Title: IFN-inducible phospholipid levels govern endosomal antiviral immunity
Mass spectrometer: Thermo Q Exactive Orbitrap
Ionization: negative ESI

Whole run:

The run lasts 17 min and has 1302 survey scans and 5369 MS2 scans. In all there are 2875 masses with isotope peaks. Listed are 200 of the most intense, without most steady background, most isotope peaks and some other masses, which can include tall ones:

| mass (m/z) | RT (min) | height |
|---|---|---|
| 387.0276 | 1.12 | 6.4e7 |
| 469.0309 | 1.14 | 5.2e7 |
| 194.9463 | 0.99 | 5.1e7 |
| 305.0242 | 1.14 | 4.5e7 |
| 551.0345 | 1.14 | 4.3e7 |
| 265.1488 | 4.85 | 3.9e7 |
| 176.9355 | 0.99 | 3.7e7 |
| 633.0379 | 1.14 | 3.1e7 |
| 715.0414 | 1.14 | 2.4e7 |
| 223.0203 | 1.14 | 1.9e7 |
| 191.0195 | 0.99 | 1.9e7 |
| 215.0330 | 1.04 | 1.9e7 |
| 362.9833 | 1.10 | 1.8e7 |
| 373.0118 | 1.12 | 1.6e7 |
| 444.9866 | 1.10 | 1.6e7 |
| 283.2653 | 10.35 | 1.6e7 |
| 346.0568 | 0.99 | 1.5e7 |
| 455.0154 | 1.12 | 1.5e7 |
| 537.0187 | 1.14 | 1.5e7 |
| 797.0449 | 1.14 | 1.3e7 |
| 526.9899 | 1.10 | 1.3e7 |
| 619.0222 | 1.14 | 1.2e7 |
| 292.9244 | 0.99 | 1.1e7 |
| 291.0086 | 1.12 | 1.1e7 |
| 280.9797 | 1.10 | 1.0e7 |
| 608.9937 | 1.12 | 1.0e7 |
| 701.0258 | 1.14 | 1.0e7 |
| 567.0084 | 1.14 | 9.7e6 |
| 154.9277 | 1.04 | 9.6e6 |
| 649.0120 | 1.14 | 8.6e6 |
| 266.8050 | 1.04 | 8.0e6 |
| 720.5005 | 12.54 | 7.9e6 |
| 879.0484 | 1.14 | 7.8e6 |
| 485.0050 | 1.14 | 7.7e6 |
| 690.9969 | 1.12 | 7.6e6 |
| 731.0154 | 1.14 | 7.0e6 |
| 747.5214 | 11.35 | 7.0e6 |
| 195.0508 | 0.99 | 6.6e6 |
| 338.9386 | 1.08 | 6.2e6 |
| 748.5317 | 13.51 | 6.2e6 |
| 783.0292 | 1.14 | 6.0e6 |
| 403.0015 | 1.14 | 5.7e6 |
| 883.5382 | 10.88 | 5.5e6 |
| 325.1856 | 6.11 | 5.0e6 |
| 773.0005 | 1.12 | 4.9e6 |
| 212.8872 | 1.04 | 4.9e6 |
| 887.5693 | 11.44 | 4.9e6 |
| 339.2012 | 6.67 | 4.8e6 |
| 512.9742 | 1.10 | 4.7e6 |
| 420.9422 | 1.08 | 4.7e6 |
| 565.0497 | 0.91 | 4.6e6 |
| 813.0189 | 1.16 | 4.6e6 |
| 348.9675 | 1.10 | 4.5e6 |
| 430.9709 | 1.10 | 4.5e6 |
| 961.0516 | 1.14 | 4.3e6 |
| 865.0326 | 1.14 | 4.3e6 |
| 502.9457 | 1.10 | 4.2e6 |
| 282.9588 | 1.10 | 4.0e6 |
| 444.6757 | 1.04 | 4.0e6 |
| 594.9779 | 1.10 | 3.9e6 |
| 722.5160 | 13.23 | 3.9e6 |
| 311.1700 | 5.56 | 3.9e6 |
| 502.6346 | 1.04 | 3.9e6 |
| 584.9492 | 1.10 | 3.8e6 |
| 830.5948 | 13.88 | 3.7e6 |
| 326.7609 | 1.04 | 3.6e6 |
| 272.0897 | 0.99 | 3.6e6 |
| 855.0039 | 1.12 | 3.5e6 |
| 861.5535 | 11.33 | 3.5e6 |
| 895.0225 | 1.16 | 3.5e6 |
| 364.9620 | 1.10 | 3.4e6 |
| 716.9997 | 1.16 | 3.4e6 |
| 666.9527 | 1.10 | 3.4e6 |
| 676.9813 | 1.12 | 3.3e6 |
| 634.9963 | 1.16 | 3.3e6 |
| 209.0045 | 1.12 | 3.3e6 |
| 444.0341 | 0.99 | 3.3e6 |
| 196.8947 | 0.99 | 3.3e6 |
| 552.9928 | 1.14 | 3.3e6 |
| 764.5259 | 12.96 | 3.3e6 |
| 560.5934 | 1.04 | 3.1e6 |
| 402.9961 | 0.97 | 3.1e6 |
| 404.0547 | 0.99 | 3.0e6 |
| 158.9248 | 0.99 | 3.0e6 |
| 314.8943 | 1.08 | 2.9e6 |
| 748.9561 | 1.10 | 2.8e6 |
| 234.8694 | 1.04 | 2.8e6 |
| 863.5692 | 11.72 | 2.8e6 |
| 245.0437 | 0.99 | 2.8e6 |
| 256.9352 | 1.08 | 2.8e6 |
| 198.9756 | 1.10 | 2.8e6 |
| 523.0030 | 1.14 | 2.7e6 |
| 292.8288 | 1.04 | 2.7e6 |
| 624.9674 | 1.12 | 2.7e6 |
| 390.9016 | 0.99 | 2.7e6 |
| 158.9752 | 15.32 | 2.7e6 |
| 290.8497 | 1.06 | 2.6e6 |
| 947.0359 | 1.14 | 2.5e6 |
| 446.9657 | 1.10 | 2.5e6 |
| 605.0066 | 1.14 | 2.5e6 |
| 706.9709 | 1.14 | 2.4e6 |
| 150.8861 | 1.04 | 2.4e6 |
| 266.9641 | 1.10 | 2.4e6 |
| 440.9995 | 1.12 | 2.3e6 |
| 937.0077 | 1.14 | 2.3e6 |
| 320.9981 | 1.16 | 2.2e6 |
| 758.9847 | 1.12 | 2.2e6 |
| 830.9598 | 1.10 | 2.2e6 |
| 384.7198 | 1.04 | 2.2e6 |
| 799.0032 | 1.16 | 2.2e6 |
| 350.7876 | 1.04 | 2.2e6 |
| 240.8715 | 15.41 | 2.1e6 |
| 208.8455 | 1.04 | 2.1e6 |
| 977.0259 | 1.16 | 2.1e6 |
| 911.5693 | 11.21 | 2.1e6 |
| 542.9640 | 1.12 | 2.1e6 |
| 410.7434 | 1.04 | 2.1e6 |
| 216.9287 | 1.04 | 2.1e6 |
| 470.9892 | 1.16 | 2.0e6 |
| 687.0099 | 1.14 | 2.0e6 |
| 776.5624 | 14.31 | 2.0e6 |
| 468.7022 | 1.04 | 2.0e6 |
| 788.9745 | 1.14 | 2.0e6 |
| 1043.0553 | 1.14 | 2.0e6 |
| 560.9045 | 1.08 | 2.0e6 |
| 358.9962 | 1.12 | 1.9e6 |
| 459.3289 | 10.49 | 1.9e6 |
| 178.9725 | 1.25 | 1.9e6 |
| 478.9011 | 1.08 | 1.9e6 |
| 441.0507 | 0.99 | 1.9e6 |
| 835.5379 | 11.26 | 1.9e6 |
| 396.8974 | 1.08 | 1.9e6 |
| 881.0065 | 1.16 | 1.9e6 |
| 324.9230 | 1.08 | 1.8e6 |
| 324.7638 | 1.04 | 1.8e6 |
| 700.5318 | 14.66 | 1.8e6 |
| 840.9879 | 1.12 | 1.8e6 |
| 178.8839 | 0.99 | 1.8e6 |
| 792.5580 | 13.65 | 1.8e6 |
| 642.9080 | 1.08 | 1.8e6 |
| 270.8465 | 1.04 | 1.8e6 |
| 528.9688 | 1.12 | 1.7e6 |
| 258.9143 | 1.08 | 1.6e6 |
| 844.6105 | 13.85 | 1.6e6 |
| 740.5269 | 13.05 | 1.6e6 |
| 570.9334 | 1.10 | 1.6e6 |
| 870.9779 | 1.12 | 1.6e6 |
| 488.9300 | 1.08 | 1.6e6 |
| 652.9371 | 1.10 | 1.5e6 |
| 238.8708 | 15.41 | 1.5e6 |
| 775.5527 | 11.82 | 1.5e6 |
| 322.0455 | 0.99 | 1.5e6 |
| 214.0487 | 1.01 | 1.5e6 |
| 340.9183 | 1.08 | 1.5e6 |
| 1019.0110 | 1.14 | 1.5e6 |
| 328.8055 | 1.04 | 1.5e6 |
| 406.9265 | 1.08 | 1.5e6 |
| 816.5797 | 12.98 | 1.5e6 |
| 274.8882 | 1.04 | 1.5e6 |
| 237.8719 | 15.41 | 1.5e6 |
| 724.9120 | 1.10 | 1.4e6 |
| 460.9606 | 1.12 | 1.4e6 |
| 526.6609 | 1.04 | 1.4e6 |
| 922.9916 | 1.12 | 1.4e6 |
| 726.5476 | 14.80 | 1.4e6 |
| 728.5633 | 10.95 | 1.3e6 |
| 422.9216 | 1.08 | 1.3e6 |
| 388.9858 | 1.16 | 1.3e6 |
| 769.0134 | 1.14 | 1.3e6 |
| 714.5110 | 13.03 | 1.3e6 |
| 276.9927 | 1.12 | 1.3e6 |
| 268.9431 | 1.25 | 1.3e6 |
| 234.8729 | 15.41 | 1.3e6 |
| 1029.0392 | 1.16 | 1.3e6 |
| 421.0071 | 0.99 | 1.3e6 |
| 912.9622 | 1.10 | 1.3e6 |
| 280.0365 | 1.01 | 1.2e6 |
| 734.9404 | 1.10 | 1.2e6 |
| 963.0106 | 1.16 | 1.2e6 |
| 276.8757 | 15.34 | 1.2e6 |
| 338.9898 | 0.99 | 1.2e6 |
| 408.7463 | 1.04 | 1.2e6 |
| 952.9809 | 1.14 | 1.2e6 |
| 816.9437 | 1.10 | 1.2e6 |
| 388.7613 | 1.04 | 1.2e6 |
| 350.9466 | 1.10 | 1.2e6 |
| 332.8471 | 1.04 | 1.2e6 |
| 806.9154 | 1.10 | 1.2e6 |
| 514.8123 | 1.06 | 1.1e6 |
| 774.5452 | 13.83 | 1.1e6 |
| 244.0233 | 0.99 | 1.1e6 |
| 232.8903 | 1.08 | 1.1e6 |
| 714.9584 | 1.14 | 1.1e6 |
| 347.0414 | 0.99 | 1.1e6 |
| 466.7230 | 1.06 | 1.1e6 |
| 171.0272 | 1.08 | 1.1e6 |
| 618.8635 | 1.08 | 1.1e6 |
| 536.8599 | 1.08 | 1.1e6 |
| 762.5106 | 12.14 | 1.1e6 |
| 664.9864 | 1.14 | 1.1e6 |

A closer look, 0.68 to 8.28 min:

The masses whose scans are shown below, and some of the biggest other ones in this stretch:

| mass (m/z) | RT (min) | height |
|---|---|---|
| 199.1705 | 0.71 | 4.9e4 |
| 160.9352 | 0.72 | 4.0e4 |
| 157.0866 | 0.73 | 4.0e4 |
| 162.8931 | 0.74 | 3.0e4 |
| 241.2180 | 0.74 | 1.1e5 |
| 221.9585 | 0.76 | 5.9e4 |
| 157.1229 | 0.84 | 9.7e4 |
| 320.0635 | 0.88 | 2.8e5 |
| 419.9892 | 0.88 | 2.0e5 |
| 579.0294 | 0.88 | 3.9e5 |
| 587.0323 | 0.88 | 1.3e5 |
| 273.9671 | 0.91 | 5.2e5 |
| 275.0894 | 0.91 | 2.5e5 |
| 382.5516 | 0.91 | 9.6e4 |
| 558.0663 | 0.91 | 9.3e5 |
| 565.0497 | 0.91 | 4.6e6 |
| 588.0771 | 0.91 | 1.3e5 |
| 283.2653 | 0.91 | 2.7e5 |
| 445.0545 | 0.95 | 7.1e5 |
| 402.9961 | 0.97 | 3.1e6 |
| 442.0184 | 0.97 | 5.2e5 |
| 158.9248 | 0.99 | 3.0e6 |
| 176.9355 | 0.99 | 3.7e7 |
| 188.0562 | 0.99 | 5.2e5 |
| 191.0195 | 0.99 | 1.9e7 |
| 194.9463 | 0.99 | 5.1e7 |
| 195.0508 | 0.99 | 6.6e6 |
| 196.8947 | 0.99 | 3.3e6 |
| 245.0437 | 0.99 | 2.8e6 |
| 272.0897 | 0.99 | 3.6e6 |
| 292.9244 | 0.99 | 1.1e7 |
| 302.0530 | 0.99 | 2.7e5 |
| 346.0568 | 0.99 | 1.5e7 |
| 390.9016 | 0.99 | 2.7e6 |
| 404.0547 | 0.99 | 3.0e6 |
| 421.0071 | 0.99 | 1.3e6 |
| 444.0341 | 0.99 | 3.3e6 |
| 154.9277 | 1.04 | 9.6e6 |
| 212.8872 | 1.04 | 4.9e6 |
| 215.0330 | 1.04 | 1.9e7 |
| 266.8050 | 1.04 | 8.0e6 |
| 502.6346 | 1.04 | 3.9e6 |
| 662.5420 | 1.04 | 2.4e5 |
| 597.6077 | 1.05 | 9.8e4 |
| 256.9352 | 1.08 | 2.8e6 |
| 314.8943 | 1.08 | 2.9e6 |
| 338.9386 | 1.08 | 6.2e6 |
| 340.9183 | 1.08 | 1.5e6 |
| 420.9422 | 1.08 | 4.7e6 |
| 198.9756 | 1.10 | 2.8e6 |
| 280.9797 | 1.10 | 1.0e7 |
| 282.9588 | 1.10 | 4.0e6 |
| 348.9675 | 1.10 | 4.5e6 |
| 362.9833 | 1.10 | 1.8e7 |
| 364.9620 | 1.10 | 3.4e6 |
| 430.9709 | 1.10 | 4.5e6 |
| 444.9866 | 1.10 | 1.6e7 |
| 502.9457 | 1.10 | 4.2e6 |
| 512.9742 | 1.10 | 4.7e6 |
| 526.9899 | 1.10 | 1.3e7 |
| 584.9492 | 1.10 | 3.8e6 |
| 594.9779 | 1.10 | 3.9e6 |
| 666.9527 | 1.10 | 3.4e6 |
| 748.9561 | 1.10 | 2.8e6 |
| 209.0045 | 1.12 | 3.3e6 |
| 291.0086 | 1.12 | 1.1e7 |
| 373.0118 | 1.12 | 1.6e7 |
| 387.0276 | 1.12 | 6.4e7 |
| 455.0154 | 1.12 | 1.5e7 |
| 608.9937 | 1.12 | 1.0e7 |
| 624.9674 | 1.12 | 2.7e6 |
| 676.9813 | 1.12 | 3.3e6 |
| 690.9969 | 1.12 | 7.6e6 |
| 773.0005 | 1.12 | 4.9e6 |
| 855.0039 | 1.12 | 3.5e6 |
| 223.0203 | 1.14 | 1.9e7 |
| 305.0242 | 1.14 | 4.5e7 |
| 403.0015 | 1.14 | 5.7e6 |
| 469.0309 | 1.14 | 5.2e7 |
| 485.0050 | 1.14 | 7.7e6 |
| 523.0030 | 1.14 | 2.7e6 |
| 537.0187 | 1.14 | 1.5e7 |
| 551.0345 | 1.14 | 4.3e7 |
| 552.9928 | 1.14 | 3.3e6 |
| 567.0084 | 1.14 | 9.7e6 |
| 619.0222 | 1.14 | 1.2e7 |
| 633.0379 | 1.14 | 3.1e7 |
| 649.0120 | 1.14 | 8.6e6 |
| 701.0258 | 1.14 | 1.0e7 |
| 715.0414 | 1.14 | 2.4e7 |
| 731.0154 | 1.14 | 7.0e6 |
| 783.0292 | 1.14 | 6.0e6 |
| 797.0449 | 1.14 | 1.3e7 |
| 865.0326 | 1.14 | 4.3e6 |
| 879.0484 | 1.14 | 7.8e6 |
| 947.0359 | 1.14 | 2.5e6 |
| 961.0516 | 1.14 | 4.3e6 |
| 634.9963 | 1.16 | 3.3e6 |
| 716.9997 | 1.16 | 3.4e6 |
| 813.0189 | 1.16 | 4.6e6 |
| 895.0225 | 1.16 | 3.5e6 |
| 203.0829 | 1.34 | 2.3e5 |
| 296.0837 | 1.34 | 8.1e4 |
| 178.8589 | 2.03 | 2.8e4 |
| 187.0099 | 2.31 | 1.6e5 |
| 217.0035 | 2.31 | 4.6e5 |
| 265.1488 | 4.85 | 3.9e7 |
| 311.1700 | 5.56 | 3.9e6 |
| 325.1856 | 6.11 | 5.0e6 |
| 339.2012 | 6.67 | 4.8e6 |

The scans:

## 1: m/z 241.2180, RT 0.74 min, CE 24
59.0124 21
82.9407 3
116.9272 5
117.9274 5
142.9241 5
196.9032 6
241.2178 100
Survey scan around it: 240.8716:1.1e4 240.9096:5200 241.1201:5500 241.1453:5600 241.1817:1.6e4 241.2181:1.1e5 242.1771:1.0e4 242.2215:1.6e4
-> Best ion formula, uncertain: C15H29O2-. A better scan would help confirm this.

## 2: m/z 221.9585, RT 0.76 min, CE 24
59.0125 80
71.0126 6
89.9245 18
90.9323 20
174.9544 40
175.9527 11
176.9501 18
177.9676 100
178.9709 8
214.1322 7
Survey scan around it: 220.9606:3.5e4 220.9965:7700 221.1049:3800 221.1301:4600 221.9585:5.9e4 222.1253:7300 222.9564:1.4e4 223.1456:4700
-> Likely inorganic or metal-containing ion. (p = 0.80)

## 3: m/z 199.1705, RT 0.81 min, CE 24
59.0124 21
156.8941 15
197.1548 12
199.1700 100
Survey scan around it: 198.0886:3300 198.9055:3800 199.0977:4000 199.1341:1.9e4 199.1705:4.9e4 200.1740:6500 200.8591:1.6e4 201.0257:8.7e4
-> Best ion formula, uncertain: C12H23O2-.

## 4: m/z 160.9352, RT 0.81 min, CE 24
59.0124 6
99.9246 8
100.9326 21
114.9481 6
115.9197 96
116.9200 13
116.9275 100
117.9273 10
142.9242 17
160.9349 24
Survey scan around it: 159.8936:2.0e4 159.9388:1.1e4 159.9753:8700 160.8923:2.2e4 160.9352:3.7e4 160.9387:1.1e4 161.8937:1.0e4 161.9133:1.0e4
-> Likely inorganic or metal-containing ion. (p = 0.80) The spectrum may be mixed.

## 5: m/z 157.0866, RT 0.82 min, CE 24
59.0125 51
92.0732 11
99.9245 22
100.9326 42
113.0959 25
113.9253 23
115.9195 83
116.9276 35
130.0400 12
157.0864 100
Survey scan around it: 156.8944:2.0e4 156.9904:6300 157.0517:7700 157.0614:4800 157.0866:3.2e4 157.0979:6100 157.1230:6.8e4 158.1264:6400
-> Losses from the precursor: CO2 to 113.0959. The spectrum may be mixed.

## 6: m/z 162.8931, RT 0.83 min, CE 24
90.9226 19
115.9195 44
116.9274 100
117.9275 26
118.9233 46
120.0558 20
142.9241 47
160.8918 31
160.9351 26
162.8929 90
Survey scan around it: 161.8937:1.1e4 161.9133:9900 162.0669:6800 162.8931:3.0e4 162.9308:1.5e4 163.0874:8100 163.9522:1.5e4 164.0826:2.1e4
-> Likely inorganic or metal-containing ion. (p = 0.80) The spectrum may be mixed.

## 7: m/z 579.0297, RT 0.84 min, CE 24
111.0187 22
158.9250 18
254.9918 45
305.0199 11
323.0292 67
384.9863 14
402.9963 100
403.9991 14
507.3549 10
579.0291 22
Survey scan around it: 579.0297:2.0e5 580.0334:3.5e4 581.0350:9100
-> Level 3: C15H22N2O18P2 | [M-H]- | Uridine 5'-diphosphoglucuronic acid or isomer | O=C(O)C1OC(OP(=O)(O)OP(=O)(O)OCC2OC(n3ccc(=O)[nH]c3=O)C(O)C2O)C(O)C(O)C1O. Belongs to Nucleosides, nucleotides, and analogues > Pyrimidine nucleotides.
Fragment ions: m/z 579.0291 precursor | m/z 402.9963 C9H13N2O12P2- | m/z 323.0292 C9H12N2O9P- | m/z 254.9918 C6H8O9P-

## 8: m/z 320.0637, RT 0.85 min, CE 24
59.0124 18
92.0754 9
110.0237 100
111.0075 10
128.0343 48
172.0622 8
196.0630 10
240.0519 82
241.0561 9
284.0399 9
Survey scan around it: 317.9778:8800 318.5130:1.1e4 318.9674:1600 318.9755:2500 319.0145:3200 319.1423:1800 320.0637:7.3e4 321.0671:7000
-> Best ion formula, uncertain: C11H14NO10-. Another ion of the same compound would help confirm this.

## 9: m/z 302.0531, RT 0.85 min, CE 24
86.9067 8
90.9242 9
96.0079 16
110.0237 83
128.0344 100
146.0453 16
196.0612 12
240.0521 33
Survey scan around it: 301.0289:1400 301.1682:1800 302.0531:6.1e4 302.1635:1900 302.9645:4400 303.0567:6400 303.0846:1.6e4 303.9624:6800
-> Ion formula C11H12NO9-; adduct and structure open. A better scan would help confirm this.

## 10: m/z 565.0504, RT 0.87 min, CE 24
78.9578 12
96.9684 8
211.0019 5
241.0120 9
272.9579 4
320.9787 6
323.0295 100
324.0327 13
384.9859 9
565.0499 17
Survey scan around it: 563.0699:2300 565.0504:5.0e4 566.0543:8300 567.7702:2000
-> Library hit: Uridine diphosphate glucose; C15H24N2O17P2; [M-H]-; O=c1ccn(C2OC(COP(=O)(O)OP(=O)(O)OC3OC(CO)C(O)C(O)C3O)C(O)C2O)c(=O)[nH]1. No standard was run, so an isomer is possible. (Pyrimidine nucleotides).
Fragment ions: m/z 565.0499 precursor | m/z 384.9859 C9H11N2O11P2- | m/z 323.0295 C9H12N2O9P- | m/z 320.9787 C6H11O11P2- | m/z 241.0120 C6H10O8P- | m/z 211.0019 C5H8O7P-

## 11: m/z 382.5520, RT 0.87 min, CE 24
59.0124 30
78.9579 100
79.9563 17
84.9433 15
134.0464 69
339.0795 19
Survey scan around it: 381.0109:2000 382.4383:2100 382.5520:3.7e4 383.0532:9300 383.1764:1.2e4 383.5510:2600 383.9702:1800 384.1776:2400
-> Likely multiply charged ion. Another ion of the same compound would help confirm this. (p = 0.90)

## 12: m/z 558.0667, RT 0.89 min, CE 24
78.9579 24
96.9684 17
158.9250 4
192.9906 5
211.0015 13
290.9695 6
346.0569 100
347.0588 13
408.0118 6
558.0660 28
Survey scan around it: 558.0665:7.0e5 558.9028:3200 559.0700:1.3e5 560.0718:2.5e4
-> [M-H]- of C15H23N5O14P2; a weak lead is Adenosine 5'-diphosphoribose, Nc1ncnc2c1ncn2C1OC(COP(=O)(O)OP(=O)(O)OCC2OC(O)C(O)C2O)C(O)C1O or something close to it. (p = 0.54). Likely class: Purine nucleotides.
Fragment ions: m/z 558.0660 precursor | m/z 346.0569 C10H13N5O7P- | m/z 290.9695 C6H5N4O6P2- | m/z 211.0015 C5H8O7P- | m/z 192.9906 C5H6O6P-

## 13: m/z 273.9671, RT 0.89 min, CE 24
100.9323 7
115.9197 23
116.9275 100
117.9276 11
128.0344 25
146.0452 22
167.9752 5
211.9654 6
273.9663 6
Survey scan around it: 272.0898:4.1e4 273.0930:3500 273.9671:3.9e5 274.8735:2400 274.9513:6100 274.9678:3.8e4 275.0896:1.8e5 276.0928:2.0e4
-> Likely inorganic or metal-containing ion. (p = 0.80)

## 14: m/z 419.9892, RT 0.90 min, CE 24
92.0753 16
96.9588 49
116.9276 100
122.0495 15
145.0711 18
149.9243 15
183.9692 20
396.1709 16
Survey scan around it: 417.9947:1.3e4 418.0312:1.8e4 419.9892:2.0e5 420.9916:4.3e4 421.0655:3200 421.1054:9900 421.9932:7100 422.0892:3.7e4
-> Likely inorganic or metal-containing ion. (p = 0.65)

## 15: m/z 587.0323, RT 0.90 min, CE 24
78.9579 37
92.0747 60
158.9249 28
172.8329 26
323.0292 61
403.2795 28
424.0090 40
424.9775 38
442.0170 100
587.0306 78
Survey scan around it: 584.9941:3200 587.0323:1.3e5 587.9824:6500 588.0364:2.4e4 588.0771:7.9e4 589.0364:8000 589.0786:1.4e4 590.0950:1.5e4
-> Comes out with scan 10, and together they fit one molecule, C15H24N2O17P2, as [M-H]- there and [M+Na-2H]- here. Likely Uridine diphosphate glucose, O=c1nc(O)ccn1C1OC(COP(=O)(O)OP(=O)(O)OC2OC(CO)C(O)C(O)C2O)C(O)C1O or a close isomer (C15H24N2O17P2, [M+Na-2H]-). (p = 0.83). Likely class: Pyrimidine nucleotides. Another ion of the same compound would help confirm this.
Fragment ions: m/z 587.0306 precursor | m/z 424.0090 C12H14N2O11P2-•

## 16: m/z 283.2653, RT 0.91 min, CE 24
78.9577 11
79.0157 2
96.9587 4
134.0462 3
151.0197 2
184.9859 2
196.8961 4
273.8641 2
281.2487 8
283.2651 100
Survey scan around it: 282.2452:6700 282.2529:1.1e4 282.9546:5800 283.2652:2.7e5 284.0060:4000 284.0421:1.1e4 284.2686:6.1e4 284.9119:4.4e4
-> Ion formula C18H35O2-; adduct and structure open. A better scan would help confirm this.

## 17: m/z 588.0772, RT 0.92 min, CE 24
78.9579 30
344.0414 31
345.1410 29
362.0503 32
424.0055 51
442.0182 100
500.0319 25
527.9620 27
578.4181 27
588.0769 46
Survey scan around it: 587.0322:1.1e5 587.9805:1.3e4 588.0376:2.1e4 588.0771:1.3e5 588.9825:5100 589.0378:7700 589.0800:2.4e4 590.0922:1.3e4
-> Likely GDP-L-fucose, CC1OC(OP(=O)(O)OP(=O)(O)OCC2OC(n3cnc4c(=O)[nH]c(N)nc43)C(O)C2O)C(O)C(O)C1O or a close isomer (C16H25N5O15P2, [M-H]-). (p = 0.83). Likely class: Purine nucleotides.
Possible structures for C16H25N5O15P2 [M-H]- (probability): GDP-L-fucose, CC1OC(OP(=O)(O)OP(=O)(O)OCC2OC(n3cnc4c(=O)[nH]c(N)nc43)C(O)C2O)C(O)C(O)C1O (33%) | Nc1nc2c(ncn2C2OC(COP(=O)(O)OP(=O)(O)OC3OC(CO)CC(O)C3O)C(O)C2O)c(=O)[nH]1 (4%) | Nc1nc2c(ncn2C2OC(COP(=O)(O)OP(=O)(O)OC3CC(O)C(O)C(CO)O3)C(O)C2O)c(=O)[nH]1 (3%) | something else (60%)
Fragment ions: m/z 588.0769 precursor | m/z 442.0182 C10H14N5O11P2- | m/z 362.0503 C9H17NO12P- | m/z 344.0414 C10H11N5O7P-

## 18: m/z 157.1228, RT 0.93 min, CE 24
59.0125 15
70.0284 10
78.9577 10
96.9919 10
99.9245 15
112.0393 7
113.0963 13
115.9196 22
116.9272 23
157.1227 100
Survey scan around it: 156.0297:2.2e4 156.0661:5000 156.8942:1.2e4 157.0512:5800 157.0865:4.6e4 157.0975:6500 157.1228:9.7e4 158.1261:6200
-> Not annotated.

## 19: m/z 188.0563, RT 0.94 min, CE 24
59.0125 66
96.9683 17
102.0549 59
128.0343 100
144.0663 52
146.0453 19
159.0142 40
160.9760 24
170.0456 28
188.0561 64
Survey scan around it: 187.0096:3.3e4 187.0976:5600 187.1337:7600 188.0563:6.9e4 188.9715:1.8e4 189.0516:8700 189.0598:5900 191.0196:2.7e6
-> Losses from the precursor: CO2 to 144.0663, C2H4O2 to 128.0343, C3H2O3 to 102.0549, C5H7NO3 to 59.0125.

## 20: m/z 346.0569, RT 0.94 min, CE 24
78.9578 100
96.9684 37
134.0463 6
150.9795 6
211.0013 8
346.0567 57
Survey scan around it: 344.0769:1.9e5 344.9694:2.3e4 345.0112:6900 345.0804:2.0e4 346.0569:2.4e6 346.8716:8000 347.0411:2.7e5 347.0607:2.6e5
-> Ion formula C10H13N5O7P-; adduct and structure open. A better scan would help confirm this.

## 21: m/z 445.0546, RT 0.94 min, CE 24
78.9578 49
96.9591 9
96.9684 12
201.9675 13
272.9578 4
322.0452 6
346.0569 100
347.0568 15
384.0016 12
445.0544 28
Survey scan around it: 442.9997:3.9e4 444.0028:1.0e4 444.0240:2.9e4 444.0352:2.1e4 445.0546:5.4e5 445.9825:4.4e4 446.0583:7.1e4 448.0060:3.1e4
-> Best ion formula, uncertain: C11H19N4O11P2-. A better scan would help confirm this.

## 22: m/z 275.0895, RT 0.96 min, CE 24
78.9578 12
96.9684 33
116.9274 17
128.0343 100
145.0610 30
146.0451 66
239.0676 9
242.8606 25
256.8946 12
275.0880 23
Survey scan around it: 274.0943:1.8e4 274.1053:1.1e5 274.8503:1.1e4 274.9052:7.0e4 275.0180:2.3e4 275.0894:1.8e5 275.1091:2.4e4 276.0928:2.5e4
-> Ion formula C10H15N2O7-; adduct and structure open.

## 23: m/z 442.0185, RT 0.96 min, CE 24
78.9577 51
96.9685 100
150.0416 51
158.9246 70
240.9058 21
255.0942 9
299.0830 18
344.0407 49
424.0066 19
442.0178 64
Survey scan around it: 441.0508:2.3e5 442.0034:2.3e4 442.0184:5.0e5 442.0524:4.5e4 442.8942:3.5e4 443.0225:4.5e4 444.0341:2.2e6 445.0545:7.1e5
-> [M-H]- of C10H15N5O11P2, probably Guanosine diphosphate, Nc1nc(=O)c2ncn(C3OC(COP(=O)(O)OP(=O)(O)O)C(O)C3O)c2[nH]1.

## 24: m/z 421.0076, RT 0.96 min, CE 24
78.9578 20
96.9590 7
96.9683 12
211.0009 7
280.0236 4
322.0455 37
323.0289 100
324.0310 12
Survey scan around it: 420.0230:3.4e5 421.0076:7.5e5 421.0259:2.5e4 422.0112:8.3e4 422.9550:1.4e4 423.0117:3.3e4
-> Ion formula C9H15N2O13P2-; adduct and structure open. Another ion of the same compound would help confirm this. (p = 0.90).
Fragment ions: m/z 323.0289 C9H12N2O9P- (H3PO4 lost)

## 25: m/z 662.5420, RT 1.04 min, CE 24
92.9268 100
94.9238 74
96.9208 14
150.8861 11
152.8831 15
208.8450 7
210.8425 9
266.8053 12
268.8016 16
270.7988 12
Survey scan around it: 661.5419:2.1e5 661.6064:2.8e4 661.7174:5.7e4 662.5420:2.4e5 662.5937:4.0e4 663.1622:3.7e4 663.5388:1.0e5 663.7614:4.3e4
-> Likely inorganic or metal-containing ion. (p = 0.80)

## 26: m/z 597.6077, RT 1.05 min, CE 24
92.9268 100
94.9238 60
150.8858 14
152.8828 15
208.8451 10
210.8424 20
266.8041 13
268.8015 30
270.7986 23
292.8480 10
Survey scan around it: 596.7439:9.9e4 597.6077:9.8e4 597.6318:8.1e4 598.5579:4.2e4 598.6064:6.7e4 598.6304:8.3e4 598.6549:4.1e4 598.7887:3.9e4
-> Likely inorganic or metal-containing ion. (p = 0.80) The spectrum may be mixed.

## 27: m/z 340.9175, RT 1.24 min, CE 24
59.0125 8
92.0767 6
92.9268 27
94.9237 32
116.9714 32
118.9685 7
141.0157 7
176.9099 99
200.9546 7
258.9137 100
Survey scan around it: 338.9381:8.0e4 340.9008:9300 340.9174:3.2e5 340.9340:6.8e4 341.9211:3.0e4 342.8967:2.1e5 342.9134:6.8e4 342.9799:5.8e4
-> Likely inorganic or metal-containing ion. (p = 0.80)

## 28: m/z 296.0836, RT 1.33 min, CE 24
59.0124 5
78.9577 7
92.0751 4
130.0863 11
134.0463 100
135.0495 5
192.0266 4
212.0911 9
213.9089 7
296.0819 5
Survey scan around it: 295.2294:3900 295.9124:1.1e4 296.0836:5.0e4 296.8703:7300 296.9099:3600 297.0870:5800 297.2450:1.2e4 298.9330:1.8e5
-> Candidate ion formulas, none certain: C10H20NO5P2-, score 0.17.

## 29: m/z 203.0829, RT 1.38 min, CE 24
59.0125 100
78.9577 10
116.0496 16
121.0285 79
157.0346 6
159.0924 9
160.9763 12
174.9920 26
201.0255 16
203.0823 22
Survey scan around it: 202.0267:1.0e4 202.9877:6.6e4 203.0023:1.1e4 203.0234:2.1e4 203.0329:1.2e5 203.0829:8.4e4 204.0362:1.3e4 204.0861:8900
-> Best ion formula, uncertain: C11H11N2O2-. The call may need more than this one scan. The spectrum may be mixed.

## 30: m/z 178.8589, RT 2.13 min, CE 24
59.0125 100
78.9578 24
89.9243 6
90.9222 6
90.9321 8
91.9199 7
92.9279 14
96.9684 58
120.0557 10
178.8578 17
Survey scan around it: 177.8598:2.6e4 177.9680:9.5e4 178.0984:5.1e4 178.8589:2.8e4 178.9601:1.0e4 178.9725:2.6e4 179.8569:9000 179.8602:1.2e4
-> Likely inorganic or metal-containing ion. (p = 0.80) The spectrum may be mixed.

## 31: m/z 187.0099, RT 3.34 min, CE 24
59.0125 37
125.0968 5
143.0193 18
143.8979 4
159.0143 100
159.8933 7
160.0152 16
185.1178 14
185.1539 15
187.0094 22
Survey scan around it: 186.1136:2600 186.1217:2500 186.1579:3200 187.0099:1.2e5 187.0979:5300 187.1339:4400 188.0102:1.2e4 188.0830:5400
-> Losses from the precursor: CO to 159.0143, CO2 to 143.0193.

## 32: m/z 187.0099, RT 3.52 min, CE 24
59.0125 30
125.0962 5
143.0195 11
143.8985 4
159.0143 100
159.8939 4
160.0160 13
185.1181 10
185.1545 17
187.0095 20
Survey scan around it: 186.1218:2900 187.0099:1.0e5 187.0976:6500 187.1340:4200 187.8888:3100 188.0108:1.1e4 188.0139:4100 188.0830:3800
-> Losses from the precursor: CO to 159.0143, CO2 to 143.0195.

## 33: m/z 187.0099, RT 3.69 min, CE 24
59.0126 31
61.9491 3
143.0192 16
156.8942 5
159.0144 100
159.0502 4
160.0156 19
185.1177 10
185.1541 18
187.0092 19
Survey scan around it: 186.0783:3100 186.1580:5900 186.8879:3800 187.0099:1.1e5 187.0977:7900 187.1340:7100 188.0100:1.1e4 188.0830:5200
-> Losses from the precursor: CO to 159.0144, CO2 to 143.0192.

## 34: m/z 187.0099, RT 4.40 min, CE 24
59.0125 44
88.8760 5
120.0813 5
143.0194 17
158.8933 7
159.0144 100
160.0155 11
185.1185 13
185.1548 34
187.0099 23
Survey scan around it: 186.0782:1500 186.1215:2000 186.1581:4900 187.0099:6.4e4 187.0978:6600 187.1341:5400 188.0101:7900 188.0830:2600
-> Losses from the precursor: CO to 159.0144, CO2 to 143.0194.

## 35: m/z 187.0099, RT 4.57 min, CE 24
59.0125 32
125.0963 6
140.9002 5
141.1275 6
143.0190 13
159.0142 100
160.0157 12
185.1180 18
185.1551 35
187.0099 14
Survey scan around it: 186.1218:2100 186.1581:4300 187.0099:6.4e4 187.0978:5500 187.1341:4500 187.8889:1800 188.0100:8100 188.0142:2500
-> Losses from the precursor: CO to 159.0142, CO2 to 143.0190.

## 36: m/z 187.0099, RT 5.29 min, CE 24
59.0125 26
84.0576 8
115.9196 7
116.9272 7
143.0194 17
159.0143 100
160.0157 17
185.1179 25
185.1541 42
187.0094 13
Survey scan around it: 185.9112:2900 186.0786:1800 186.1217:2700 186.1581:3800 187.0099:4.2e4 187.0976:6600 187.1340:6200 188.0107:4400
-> Losses from the precursor: CO to 159.0143, CO2 to 143.0194.

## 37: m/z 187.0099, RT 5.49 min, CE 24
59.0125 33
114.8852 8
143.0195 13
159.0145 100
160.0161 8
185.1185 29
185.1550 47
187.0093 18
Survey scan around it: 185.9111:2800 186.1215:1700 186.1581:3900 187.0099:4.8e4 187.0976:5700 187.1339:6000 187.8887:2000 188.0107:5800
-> Losses from the precursor: CO to 159.0145, CO2 to 143.0195.

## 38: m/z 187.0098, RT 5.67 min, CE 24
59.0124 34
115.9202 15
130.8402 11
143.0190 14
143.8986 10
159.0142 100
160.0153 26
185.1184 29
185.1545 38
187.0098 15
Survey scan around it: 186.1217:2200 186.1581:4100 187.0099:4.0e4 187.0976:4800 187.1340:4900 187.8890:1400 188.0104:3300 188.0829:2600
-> Losses from the precursor: CO to 159.0142, CO2 to 143.0190.

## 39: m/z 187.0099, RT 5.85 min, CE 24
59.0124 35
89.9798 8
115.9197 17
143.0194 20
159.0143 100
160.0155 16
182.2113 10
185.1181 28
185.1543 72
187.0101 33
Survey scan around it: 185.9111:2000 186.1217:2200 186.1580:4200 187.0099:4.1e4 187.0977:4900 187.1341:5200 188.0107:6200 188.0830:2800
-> Losses from the precursor: CO to 159.0143, CO2 to 143.0194.

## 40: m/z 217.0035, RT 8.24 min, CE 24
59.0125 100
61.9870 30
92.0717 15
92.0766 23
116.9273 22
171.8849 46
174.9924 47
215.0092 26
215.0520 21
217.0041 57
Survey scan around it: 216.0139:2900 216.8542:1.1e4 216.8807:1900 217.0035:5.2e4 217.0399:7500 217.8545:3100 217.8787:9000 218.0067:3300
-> Losses from the precursor: C2H2O to 174.9924.

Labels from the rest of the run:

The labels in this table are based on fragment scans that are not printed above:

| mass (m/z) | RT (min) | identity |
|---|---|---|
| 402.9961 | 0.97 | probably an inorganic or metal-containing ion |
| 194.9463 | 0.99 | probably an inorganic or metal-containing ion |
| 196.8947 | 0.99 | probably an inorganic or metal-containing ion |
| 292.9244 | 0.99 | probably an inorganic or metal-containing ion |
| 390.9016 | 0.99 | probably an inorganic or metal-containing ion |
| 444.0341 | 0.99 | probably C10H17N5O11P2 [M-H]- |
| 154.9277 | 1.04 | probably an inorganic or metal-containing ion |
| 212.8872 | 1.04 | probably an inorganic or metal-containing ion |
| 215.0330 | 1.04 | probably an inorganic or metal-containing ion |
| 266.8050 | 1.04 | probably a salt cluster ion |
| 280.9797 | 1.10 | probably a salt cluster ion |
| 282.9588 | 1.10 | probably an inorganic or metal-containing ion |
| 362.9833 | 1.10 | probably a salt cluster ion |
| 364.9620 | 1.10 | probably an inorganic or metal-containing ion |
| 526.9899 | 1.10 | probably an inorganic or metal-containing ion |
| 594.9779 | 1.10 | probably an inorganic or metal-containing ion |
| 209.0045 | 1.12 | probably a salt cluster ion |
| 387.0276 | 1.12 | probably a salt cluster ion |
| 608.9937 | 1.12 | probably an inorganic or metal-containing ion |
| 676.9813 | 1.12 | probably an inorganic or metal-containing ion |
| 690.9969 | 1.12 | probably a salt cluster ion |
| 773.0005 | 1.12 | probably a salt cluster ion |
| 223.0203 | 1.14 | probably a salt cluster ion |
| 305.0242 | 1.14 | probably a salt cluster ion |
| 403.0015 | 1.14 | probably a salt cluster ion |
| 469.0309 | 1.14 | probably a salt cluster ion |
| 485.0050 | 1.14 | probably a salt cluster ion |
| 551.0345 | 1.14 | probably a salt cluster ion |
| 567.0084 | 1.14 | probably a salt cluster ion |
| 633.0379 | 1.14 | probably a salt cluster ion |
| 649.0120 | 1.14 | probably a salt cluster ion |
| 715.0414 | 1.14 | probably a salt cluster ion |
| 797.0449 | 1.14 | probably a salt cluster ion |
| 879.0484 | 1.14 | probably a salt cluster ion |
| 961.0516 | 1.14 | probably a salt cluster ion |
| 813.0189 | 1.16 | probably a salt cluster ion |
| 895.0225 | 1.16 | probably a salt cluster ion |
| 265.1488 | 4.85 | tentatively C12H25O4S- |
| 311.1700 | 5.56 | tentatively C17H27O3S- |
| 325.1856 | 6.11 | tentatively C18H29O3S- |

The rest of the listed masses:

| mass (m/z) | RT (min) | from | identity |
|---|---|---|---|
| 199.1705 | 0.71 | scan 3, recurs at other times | tentatively C12H23O2- (perhaps background, or a peak's tail) |
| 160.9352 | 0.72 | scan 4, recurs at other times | probably an inorganic or metal-containing ion (perhaps background, or a peak's tail) |
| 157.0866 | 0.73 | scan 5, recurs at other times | unknown (perhaps background, or a peak's tail) |
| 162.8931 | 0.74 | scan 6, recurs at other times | probably an inorganic or metal-containing ion (perhaps background, or a peak's tail) |
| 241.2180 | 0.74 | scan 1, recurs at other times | tentatively C15H29O2- (perhaps background, or a peak's tail) |
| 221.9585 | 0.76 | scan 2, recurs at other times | probably an inorganic or metal-containing ion (perhaps background, or a peak's tail) |
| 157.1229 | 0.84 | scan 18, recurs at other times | unknown (perhaps background, or a peak's tail) |
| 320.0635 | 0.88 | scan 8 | tentatively C11H14NO10- |
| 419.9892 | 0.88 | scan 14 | probably an inorganic or metal-containing ion |
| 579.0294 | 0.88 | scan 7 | tentatively Uridine 5'-diphosphoglucuronic acid or an isomer, C15H22N2O18P2 [M-H]- |
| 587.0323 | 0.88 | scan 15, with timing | probably [M+Na-2H]- of the molecule that gives 565.0497 (putatively Uridine diphosphate glucose or an isomer) |
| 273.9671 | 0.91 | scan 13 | probably an inorganic or metal-containing ion |
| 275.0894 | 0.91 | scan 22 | probably C10H15N2O7- |
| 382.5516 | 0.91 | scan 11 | probably a multiply charged ion |
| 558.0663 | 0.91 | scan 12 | tentatively Adenosine 5'-diphosphoribose or an isomer, C15H23N5O14P2 [M-H]- |
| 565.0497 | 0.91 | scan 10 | putatively Uridine diphosphate glucose or an isomer, C15H24N2O17P2 [M-H]- |
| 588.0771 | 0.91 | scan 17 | likely GDP-L-fucose or an isomer, C16H25N5O15P2 [M-H]- |
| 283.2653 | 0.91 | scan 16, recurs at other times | probably C18H35O2- (perhaps background, or a peak's tail) |
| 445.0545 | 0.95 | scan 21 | tentatively C11H19N4O11P2- |
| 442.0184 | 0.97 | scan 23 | likely Guanosine diphosphate, C10H15N5O11P2 [M-H]- |
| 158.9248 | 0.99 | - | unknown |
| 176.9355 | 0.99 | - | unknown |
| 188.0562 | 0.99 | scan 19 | unknown |
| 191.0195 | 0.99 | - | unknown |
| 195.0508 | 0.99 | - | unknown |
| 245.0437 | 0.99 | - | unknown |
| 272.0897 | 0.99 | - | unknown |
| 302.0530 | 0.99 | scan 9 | probably C11H12NO9- |
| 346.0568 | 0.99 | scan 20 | probably C10H13N5O7P- |
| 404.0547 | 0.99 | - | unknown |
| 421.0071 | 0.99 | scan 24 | probably C9H15N2O13P2- |
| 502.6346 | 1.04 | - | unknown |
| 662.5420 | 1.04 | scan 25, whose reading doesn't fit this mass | unknown |
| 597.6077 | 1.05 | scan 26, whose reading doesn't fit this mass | unknown |
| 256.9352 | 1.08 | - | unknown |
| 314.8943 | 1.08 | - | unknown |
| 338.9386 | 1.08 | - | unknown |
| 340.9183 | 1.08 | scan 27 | probably an inorganic or metal-containing ion |
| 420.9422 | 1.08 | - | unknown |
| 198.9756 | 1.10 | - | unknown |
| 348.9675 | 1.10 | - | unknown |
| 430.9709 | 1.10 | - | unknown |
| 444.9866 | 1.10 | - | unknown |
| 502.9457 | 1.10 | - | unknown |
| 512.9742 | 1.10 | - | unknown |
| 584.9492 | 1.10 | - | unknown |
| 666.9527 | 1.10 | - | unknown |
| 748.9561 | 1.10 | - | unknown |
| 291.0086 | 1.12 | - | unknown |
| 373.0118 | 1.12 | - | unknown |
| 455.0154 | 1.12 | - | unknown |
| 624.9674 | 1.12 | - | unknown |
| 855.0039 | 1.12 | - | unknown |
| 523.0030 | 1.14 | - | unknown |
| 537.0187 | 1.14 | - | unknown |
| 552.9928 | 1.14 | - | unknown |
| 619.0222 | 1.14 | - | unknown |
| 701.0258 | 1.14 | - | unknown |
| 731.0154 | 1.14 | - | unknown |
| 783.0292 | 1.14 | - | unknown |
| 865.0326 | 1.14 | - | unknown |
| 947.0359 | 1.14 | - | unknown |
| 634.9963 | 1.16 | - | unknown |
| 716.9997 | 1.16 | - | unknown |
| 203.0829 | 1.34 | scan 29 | tentatively C11H11N2O2- (the spectrum may be mixed) |
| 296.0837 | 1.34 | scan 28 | unknown |
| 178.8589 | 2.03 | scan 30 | probably an inorganic or metal-containing ion |
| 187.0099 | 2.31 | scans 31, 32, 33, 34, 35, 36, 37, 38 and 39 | unknown |
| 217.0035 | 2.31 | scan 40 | unknown |
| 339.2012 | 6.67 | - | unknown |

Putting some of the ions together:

- At 0.91 min, 2 masses probably come from one molecule, putatively Uridine diphosphate glucose or an isomer (C15H24N2O17P2): 565.0497 [M-H]- and 587.0323 [M+Na-2H]-.